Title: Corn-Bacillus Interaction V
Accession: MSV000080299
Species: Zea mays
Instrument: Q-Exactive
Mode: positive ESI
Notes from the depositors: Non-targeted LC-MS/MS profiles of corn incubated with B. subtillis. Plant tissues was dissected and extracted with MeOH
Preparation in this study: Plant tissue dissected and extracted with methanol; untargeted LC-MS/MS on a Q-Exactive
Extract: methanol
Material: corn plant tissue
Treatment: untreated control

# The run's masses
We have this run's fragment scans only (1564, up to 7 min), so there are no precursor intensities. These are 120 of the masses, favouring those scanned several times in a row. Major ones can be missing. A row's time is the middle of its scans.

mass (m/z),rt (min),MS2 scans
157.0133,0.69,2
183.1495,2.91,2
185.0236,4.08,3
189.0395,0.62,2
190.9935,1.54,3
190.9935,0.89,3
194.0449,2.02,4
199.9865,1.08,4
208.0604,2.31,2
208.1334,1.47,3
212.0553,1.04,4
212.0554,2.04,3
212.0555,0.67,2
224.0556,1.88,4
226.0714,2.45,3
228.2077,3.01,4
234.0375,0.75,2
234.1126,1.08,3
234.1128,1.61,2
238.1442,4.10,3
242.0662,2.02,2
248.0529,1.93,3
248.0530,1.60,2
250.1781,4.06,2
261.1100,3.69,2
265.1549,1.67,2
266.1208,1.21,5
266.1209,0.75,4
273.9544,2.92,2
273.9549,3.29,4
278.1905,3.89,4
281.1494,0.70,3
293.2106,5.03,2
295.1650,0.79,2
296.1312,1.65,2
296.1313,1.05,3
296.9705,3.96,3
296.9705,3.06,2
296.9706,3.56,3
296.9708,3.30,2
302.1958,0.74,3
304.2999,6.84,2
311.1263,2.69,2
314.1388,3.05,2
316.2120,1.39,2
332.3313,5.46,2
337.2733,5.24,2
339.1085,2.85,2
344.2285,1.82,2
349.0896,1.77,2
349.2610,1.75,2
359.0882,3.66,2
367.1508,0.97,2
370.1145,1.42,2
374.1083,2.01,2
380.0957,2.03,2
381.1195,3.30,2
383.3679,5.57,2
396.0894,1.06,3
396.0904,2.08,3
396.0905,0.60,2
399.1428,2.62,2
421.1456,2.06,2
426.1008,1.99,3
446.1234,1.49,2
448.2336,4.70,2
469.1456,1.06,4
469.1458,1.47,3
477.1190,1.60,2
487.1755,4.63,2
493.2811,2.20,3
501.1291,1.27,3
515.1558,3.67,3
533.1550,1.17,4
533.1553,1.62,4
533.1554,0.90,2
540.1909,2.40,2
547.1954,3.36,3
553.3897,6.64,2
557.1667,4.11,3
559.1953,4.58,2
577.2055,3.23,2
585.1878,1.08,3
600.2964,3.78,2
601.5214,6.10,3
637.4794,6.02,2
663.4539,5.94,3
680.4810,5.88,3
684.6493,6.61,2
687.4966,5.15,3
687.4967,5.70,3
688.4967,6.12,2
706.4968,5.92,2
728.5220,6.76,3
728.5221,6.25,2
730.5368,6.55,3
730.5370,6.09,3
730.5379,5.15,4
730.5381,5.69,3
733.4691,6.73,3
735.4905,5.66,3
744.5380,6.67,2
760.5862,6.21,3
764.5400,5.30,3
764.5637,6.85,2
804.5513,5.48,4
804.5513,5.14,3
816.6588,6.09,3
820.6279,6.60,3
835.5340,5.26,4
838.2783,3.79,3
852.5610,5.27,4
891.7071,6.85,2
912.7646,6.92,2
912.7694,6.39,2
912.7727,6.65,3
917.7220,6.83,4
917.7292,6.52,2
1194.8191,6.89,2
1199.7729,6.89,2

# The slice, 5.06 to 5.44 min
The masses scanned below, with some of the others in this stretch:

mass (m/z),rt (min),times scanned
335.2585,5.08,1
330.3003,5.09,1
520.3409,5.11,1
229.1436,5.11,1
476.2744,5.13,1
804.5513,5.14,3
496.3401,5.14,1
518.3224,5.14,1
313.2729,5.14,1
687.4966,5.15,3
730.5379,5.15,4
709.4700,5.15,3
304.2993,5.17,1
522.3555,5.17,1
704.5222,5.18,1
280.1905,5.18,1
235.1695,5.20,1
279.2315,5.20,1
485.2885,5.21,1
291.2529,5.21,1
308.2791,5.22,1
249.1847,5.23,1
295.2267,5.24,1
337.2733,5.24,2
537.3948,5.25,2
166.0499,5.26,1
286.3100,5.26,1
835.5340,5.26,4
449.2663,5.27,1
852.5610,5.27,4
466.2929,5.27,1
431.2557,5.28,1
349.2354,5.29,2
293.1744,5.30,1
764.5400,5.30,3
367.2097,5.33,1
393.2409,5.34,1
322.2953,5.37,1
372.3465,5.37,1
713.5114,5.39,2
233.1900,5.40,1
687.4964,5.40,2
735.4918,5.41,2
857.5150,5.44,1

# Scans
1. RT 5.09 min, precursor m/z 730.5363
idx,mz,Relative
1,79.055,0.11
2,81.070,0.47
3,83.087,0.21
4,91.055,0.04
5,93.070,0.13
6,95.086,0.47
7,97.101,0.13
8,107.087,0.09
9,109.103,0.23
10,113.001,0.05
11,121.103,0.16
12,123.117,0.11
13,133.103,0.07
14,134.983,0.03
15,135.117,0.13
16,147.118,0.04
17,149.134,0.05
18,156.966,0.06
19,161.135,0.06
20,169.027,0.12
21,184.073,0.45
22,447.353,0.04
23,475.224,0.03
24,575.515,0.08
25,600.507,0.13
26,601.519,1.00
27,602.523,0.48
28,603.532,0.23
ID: [M+H]+ of C40H76NO8P; a weak lead is PE-NMe(16:1(9Z)/18:1(11Z)), CCCCCCC=CCCCCCCCCCC(=O)OC(COC(=O)CCCCCCCC=CCCCCCC)COP(=O)(O)OCCNC or something close to it. (p = 0.52) Class: Glycerophospholipids.

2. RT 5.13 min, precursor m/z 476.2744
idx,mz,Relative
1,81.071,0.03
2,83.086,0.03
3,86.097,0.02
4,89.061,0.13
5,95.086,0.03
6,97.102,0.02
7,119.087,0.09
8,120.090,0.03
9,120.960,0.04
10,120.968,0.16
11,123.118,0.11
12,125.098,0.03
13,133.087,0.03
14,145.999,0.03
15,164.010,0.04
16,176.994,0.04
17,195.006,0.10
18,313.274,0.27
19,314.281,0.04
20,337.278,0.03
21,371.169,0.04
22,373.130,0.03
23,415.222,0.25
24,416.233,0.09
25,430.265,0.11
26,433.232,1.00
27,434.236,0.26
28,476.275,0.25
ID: Likely the lipid LPE 16:0 (C21H44NO7P, [M+Na]+). This scan alone may not settle the call. (p = 0.85)

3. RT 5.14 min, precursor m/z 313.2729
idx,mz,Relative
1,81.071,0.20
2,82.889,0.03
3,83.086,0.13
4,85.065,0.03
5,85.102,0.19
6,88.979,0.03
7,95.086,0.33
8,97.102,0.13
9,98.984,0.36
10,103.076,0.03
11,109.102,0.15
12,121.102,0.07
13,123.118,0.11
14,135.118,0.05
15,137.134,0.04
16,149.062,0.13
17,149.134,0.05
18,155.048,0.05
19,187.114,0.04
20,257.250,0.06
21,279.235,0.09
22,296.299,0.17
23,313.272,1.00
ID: Small ions: 95.086 C7H11+, 85.102 C6H13+, 85.065 C5H9O+.

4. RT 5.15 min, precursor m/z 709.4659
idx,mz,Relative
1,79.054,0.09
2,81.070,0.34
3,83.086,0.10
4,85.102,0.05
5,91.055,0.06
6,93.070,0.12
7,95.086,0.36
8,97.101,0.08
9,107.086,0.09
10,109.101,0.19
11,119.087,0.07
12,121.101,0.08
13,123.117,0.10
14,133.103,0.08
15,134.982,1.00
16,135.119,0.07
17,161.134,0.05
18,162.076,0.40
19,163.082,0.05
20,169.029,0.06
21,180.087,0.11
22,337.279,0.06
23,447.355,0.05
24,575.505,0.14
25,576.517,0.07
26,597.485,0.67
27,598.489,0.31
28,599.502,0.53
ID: Small ions: 109.101 C8H13+, 95.086 C7H11+, 93.070 C7H9+, 83.086 C6H11+, 81.070 C6H9+.

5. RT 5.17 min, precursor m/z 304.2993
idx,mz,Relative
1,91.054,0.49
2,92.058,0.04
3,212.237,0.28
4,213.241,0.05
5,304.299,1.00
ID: [M]+ of C21H38N; a weak lead is Benzododecinium, CCCCCCCCCCCC[N+](C)(C)Cc1ccccc1 or something close to it. (p = 0.67) Class: Benzene and substituted derivatives.

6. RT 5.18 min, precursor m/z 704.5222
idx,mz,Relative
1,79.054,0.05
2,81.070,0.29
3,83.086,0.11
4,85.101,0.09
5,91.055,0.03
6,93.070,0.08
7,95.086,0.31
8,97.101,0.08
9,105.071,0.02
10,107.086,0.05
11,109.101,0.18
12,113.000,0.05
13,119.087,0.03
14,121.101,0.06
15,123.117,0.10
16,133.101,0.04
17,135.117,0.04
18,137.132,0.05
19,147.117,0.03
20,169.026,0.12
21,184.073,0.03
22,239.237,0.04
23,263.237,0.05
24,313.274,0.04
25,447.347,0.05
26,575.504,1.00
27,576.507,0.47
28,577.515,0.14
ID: Likely formula C38H71O8P ([M+NH4]+, ion C38H75NO8P+). (p = 0.97) Class: Glycerophospholipids.

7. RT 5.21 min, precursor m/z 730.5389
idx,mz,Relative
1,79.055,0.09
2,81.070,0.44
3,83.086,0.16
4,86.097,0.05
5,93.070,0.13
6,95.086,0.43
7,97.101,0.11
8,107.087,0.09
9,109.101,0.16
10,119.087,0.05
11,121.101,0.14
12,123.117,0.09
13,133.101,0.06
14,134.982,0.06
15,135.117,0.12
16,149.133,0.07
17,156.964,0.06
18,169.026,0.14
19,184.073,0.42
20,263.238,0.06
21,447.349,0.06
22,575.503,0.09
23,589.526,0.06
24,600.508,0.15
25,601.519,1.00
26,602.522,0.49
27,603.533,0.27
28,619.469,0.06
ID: The ion is C40H77NO8P+. (p = 0.94) Class: Glycerophospholipids.

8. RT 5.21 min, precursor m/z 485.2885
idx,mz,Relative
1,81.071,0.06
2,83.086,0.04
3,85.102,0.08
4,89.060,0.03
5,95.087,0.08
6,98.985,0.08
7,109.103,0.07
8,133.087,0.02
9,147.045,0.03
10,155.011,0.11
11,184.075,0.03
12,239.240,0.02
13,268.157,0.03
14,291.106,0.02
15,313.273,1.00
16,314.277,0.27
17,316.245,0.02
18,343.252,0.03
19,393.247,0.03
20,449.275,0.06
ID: Tentatively the lipid LPG 16:0 (C22H45O9P, [M+H]+). This scan alone may not settle the call. (p = 0.53)

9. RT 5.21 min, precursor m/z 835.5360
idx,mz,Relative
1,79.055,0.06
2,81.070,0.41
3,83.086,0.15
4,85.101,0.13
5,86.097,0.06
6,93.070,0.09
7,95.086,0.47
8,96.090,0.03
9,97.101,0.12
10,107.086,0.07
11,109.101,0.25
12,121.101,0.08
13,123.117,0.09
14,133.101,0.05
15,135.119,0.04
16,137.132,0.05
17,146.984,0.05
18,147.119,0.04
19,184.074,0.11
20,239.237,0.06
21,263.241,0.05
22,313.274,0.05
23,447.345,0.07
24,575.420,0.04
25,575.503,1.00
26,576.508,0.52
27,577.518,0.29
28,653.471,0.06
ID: Likely formula C43H79O13P ([M+H]+, ion C43H80O13P+). (p = 0.97) Class: Glycerophospholipids.

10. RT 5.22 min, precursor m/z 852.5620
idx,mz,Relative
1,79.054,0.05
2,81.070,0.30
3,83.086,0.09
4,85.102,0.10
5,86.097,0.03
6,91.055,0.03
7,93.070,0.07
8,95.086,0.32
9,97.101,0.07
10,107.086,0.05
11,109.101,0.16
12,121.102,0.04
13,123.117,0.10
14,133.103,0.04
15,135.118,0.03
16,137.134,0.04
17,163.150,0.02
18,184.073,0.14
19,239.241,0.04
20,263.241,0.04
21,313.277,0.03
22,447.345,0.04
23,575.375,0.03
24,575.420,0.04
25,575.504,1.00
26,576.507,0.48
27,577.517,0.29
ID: Elutes with scan 9, and the two masses fit one molecule, C43H79O13P, as [M+H]+ there and [M+NH4]+ here. Level 3: PI 34:2 | C43H79O13P | [M+NH4]+. Only the total of carbons and double bonds is known.

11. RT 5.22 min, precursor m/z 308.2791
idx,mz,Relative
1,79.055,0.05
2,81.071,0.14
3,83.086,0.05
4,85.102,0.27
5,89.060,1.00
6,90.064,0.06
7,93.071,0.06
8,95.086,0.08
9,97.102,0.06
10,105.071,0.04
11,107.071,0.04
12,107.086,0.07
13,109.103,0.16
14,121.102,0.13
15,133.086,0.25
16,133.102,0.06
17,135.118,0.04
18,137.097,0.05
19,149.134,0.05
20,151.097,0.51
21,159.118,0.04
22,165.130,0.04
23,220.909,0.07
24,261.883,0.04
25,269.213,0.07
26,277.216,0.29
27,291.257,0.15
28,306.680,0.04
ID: Ion formula probably C16H38NO4+. This ion alone may not settle the call. (p = 0.72)

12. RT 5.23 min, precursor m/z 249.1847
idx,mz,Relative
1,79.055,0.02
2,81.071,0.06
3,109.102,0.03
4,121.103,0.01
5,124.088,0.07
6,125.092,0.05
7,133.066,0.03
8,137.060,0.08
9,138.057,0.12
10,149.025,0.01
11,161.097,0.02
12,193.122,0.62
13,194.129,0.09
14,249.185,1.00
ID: Neutral losses: C4H8 to 193.122. [M+H]+ of C16H24O2, probably 3',5'-Bis(tert-butyl)-4'-hydroxyacetophenone, CC(=O)c1cc(C(C)(C)C)c(O)c(C(C)(C)C)c1. (p = 0.82).
Candidates for C16H24O2 [M+H]+, with the chance of each:
- 3',5'-Bis(tert-butyl)-4'-hydroxyacetophenone, CC(=O)c1cc(C(C)(C)C)c(O)c(C(C)(C)C)c1 (0.82)
- 1-(3,5-dibutyl-4-hydroxyphenyl)ethanone, CCCCc1cc(C(C)=O)cc(CCCC)c1O (0.04)
- something else (0.14)

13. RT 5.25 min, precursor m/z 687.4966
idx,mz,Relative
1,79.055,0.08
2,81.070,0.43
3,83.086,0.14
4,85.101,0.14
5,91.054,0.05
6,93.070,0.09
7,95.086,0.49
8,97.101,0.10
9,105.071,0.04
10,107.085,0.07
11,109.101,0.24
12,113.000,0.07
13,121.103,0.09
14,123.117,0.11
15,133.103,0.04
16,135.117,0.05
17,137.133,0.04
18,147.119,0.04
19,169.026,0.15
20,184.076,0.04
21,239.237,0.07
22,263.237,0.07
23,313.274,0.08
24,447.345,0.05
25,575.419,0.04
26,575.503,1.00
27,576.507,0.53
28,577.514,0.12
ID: Likely formula C38H71O8P ([M+H]+, ion C38H72O8P+). (p = 0.97) Class: Glycerophospholipids.

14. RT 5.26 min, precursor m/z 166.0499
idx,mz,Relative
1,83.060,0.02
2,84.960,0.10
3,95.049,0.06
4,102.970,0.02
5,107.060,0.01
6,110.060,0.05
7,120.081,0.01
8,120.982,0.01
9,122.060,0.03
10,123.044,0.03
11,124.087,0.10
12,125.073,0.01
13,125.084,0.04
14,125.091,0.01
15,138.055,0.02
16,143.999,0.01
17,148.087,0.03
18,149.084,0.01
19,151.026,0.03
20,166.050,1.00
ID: Neutral losses: CO to 138.055, HNCO to 123.044, CO2 to 122.060. Likely formula C8H7NO3 ([M+H]+, ion C8H8NO3+).

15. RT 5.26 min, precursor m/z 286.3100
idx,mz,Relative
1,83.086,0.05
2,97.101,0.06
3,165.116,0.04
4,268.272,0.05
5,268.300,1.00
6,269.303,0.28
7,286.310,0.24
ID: Neutral losses: H2O to 268.300. [M+H]+ of C18H39NO; a weak lead is 1-aminooctadecan-4-ol, CCCCCCCCCCCCCCC(O)CCCN or something close to it. (p = 0.53)

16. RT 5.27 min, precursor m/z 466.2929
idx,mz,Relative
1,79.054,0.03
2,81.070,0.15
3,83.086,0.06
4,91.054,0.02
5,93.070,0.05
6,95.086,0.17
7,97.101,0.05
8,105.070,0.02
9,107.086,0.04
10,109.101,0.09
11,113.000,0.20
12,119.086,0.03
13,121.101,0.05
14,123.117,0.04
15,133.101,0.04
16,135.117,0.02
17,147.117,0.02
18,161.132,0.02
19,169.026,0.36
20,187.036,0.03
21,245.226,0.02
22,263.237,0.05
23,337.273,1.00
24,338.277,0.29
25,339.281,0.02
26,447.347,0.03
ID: [M+NH4]+ of C22H41O7P; a weak lead is CCCCCC=CCC=CCCCCCCCC(=O)OCC(O)COP(=O)(O)OC or something close to it. (p = 0.52) Class: Glycerophospholipids.

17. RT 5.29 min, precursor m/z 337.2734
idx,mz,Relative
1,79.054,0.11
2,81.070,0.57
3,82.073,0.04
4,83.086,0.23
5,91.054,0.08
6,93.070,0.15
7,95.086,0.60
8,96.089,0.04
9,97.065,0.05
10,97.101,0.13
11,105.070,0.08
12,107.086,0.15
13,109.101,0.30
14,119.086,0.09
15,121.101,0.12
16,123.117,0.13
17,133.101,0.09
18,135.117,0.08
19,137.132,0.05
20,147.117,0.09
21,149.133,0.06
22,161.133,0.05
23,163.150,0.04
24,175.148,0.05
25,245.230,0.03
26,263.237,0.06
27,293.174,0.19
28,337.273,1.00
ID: Tentatively the lipid MG 18:2 (C21H38O4, [M+H-H2O]+). (p = 0.58)

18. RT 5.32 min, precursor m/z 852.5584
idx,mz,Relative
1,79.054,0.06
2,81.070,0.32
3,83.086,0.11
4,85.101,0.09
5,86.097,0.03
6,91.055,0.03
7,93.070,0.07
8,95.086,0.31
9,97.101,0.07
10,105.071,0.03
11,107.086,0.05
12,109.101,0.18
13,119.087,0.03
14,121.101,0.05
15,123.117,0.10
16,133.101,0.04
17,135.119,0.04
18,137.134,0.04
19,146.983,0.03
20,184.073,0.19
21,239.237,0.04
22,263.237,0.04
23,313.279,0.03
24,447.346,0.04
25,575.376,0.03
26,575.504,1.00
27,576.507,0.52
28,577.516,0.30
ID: Appears at about the same time as scan 9, and together they fit one molecule, C43H79O13P, as [M+H]+ there and [M+NH4]+ here. The ion is then C43H83NO13P+.

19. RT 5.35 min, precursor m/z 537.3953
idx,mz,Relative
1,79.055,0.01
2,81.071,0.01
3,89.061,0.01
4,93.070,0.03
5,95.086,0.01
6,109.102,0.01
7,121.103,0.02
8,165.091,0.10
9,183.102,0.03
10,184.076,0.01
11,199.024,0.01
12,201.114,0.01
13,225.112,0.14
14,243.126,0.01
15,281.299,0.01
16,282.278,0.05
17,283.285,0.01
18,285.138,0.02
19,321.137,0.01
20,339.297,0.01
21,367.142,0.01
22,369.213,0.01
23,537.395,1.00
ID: Ion formula probably C30H58NaO4S+. This scan alone may not settle the call.

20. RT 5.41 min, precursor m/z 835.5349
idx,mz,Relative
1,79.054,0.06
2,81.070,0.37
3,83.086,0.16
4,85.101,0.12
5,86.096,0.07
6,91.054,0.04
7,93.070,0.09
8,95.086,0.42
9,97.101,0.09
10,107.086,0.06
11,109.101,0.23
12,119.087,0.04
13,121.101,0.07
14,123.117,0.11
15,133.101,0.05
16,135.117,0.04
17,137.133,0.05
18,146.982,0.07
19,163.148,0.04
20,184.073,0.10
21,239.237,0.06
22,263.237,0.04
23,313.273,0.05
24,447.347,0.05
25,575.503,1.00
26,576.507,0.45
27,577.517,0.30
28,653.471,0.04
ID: Comes out with scan 10, and together they fit one molecule, C43H79O13P, as [M+NH4]+ there and [M+H]+ here. The ion is then C43H80O13P+.

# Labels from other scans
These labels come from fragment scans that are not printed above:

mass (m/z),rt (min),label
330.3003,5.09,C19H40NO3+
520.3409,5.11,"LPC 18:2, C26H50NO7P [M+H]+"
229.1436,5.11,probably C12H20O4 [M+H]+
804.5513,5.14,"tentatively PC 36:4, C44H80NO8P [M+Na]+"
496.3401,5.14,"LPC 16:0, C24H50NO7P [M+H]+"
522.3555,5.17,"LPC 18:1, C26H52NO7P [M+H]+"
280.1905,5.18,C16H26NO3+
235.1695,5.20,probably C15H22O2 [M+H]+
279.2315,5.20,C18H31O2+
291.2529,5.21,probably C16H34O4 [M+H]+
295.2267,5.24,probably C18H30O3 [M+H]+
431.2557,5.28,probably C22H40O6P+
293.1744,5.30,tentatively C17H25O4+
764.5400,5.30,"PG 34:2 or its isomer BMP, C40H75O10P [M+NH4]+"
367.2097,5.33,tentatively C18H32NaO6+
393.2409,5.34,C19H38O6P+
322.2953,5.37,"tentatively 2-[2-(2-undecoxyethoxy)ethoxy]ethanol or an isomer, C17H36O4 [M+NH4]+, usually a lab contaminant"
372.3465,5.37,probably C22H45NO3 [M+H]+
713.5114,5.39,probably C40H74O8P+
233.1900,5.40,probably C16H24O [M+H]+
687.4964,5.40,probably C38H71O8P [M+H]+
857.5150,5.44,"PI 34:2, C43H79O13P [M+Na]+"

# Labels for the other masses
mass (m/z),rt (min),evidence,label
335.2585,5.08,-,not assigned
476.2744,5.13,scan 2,"likely LPE 16:0, C21H44NO7P [M+Na]+"
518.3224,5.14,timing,probably [M+Na]+ of the molecule that gives 496.3401 (LPC 16:0)
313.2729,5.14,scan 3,not assigned
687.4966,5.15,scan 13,probably C38H71O8P [M+H]+
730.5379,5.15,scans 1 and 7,"tentatively PE-NMe(16:1(9Z)/18:1(11Z)) or an isomer, C40H76NO8P [M+H]+"
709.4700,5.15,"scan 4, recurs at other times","not assigned (perhaps background, or a peak's tail)"
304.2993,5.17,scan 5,"tentatively Benzododecinium or an isomer, C21H38N [M]+, usually a lab contaminant"
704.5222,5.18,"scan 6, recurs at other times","probably C38H71O8P [M+NH4]+ (perhaps background, or a peak's tail)"
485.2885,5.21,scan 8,"tentatively LPG 16:0, C22H45O9P [M+H]+"
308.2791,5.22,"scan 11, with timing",probably [M+NH4]+ of the molecule that gives 291.2529 (C16H34O4)
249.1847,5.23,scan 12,"likely 3',5'-Bis(tert-butyl)-4'-hydroxyacetophenone, C16H24O2 [M+H]+, usually a lab contaminant"
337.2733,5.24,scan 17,"tentatively MG 18:2, C21H38O4 [M+H-H2O]+"
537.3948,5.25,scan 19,tentatively C30H58NaO4S+
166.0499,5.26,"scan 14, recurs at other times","probably C8H7NO3 [M+H]+ (perhaps background, or a peak's tail)"
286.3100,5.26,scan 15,"tentatively 1-aminooctadecan-4-ol or an isomer, C18H39NO [M+H]+"
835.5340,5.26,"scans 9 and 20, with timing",probably [M+H]+ of the molecule that gives 852.5610 (PI 34:2)
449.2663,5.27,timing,probably [M+H]+ of the molecule that gives 466.2929 (tentatively CCCCCC=CCC=CCCCCCCCC(=O)OCC(O)COP(=O)(O)OC or an isomer)
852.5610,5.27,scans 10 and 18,"PI 34:2, C43H79O13P [M+NH4]+"
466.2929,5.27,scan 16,"tentatively CCCCCC=CCC=CCCCCCCCC(=O)OCC(O)COP(=O)(O)OC or an isomer, C22H41O7P [M+NH4]+"
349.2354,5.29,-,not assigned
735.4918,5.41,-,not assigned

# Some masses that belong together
- At 5.14 min, 2 masses probably come from one molecule, LPC 16:0 (C24H50NO7P): 496.3401 [M+H]+ and 518.3224 [M+Na]+.
- At 5.21 min, 2 masses probably come from one molecule, C16H34O4: 291.2529 [M+H]+ and 308.2791 [M+NH4]+.
- At 5.27 min, 2 masses probably come from one molecule, PI 34:2 (C43H79O13P): 852.5610 [M+NH4]+ and 835.5340 [M+H]+.
- At 5.27 min, 2 masses probably come from one molecule, tentatively CCCCCC=CCC=CCCCCCCCC(=O)OCC(O)COP(=O)(O)OC or an isomer (C22H41O7P): 466.2929 [M+NH4]+ and 449.2663 [M+H]+.